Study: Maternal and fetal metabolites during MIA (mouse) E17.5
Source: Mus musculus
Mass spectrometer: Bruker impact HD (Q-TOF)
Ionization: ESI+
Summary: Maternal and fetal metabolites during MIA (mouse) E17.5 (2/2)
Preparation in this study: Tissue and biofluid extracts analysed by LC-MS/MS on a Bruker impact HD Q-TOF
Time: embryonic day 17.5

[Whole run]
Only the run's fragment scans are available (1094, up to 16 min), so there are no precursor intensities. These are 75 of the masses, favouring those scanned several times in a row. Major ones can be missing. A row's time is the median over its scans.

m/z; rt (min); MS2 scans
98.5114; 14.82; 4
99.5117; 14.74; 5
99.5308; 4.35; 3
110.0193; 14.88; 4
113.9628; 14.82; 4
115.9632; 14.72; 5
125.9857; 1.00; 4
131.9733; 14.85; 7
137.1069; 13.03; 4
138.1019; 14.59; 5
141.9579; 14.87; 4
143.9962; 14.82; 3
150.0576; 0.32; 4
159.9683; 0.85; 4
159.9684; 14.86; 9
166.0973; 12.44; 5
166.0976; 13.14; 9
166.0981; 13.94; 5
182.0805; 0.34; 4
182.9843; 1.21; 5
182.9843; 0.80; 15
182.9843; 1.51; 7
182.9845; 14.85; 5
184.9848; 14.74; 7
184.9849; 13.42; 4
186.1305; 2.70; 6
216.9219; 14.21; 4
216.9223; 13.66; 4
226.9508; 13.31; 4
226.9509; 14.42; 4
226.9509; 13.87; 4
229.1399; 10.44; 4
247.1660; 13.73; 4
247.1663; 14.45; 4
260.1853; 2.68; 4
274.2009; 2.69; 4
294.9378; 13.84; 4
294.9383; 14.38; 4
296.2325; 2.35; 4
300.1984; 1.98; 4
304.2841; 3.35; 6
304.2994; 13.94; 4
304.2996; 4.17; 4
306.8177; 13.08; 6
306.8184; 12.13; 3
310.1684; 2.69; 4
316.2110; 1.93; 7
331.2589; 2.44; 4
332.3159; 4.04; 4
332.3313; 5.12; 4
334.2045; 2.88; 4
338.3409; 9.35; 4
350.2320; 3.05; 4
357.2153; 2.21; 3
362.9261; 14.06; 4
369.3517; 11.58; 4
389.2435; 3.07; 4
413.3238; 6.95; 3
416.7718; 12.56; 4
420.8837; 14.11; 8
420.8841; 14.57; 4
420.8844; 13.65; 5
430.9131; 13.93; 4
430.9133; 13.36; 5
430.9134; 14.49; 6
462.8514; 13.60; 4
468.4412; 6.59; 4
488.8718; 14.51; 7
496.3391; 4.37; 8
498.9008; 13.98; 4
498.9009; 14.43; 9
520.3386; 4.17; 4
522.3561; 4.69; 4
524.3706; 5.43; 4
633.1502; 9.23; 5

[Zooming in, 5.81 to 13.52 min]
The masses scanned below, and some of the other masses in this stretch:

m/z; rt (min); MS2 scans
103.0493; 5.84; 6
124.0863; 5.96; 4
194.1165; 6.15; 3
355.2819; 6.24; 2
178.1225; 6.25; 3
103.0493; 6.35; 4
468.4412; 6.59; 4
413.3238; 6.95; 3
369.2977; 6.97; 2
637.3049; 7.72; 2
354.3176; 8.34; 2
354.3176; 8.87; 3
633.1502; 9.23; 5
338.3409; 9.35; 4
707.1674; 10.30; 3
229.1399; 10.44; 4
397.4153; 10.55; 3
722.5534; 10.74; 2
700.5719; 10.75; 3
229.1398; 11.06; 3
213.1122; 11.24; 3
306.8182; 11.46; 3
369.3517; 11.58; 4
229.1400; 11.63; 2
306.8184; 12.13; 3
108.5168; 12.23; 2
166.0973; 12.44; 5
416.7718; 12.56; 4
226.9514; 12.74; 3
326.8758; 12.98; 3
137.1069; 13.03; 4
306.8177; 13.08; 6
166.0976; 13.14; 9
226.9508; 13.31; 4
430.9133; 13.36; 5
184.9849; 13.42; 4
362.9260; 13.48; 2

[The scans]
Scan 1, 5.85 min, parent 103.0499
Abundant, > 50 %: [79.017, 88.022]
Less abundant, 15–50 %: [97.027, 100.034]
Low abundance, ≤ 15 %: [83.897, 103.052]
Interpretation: Ion formula probably C3H7N2O2+. A better scan would help confirm this. Much of the strong signal is not assigned to this ion.

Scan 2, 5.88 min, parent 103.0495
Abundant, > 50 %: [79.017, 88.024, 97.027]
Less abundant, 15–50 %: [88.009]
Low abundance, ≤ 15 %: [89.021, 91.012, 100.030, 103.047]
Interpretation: Ion formula probably C3H7N2O2+. A better scan would help confirm this. Much of the strong signal is not assigned to this ion.

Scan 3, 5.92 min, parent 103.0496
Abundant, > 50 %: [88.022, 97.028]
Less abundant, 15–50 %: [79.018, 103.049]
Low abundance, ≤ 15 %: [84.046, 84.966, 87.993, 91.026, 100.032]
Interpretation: Ion formula probably C3H7N2O2+. A better scan would help confirm this. Much of the strong signal is not assigned to this ion.

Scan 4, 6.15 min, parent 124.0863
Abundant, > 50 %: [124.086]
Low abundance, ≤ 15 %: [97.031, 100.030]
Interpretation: Ion formula probably C6H10N3+. A better scan would help confirm this.

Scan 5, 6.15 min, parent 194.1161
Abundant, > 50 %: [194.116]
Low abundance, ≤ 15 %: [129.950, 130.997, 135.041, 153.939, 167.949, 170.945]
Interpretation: Ion formula C11H16NO2+; adduct and structure open. A better scan would help confirm this.

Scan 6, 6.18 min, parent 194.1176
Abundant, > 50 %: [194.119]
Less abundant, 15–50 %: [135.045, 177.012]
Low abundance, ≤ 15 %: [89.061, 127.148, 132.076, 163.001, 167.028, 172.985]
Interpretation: Ion formula probably C11H16NO2+.

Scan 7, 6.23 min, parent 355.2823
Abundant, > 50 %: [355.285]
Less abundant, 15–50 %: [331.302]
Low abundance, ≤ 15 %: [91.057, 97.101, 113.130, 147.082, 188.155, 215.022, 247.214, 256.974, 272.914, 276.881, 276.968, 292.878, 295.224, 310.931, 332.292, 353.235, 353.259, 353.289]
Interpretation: Ion formula probably C21H39O4+. A better scan would help confirm this.

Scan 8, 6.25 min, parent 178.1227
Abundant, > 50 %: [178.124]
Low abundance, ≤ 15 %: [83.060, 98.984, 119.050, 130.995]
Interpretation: Ion formula probably C11H16NO+.

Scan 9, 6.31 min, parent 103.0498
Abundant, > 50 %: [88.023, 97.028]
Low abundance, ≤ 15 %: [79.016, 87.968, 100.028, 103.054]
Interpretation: Ion formula probably C3H7N2O2+. A better scan would help confirm this. Much of the strong signal is not assigned to this ion.

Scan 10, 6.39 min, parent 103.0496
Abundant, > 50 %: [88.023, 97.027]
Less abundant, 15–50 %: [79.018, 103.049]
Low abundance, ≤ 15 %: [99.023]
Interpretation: Ion formula probably C3H7N2O2+. A better scan would help confirm this. Much of the strong signal is not assigned to this ion.

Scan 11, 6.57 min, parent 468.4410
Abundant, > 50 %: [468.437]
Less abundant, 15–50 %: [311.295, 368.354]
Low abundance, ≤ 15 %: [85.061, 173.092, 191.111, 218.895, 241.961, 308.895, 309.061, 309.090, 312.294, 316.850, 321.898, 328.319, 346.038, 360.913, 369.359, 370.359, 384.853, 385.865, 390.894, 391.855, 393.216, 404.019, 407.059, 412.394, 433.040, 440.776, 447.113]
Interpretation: Ion formula probably C29H58NO3+.

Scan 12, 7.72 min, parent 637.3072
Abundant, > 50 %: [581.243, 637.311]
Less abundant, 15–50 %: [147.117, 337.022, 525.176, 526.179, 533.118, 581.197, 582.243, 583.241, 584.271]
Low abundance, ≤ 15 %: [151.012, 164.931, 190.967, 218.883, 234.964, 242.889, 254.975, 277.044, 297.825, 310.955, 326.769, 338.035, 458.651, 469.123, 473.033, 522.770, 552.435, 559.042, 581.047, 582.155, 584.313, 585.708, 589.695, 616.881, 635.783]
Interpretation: Losses from the precursor: C4H8 to 581.243.

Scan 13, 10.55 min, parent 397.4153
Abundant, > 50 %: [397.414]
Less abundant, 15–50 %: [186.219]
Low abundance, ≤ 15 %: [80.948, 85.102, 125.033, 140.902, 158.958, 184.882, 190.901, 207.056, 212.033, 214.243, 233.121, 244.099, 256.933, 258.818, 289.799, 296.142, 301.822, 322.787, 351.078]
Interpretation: Ion formula probably C25H53N2O+.

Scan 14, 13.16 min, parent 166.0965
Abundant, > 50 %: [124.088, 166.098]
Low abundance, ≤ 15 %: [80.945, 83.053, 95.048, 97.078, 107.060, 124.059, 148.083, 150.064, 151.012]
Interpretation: C8H12N3O+; most likely C8H11N3O as [M+H]+. No structure assigned. A better scan would help confirm this. Estimated probability 0.73.
Peaks: 107.060 = C6H7N2+ loss of C2H5NO | 124.088 = C6H10N3+ loss of C2H2O | 166.098 = C8H12N3O+ (precursor)
Ranked candidates for C8H11N3O [M+H]+: N-(2,5-dimethylpyrimidin-4-yl)acetamide, CC(=O)Nc1nc(C)ncc1C (in silico) (0.06) | N-(2,6-dimethylpyrimidin-4-yl)acetamide, CC(=O)Nc1cc(C)nc(C)n1 (in silico) (0.04) | N-(4,6-dimethylpyrimidin-2-yl)acetamide, CC(=O)Nc1nc(C)cc(C)n1 (0.04) | other (0.86)

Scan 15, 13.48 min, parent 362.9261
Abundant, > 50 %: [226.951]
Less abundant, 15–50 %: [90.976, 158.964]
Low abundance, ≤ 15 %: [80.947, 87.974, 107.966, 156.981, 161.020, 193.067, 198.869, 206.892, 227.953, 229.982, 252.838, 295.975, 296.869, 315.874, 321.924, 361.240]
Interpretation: Likely salt cluster ion. Estimated probability 0.80.

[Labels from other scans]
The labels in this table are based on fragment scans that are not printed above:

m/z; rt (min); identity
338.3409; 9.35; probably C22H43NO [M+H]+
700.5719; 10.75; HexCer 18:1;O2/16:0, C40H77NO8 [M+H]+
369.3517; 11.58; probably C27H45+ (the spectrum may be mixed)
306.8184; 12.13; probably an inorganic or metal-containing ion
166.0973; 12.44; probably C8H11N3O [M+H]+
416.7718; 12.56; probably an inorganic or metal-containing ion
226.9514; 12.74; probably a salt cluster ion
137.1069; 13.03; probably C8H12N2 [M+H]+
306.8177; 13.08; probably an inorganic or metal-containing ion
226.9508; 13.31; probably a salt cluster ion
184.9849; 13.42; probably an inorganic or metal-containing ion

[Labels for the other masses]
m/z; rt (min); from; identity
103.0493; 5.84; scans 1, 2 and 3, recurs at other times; tentatively C3H7N2O2+ (the spectrum may be mixed) (perhaps background, or a peak's tail)
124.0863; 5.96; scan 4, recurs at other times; tentatively C6H10N3+ (perhaps background, or a peak's tail)
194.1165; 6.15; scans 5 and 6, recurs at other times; probably C11H16NO2+ (perhaps background, or a peak's tail)
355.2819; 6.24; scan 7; tentatively C21H39O4+
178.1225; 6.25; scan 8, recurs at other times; tentatively C11H16NO+ (perhaps background, or a peak's tail)
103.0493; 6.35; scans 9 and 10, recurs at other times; tentatively C3H7N2O2+ (the spectrum may be mixed) (perhaps background, or a peak's tail)
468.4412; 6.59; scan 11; tentatively C29H58NO3+
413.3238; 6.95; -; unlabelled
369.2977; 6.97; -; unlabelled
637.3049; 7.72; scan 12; unlabelled
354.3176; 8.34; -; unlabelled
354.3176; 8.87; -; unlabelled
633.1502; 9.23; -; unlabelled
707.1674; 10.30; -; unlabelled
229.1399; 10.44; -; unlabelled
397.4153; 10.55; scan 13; tentatively C25H53N2O+
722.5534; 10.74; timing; probably [M+Na]+ of the molecule that gives 700.5719 (HexCer 18:1;O2/16:0)
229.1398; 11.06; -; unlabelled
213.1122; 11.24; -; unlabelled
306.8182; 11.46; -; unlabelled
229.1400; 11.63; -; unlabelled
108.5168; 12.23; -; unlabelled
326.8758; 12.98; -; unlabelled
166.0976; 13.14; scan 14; probably C8H11N3O [M+H]+
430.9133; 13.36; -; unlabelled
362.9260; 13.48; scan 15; probably a salt cluster ion

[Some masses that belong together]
- At 10.75 min, 2 masses probably come from one molecule, HexCer 18:1;O2/16:0 (C40H77NO8): 700.5719 [M+H]+ and 722.5534 [M+Na]+.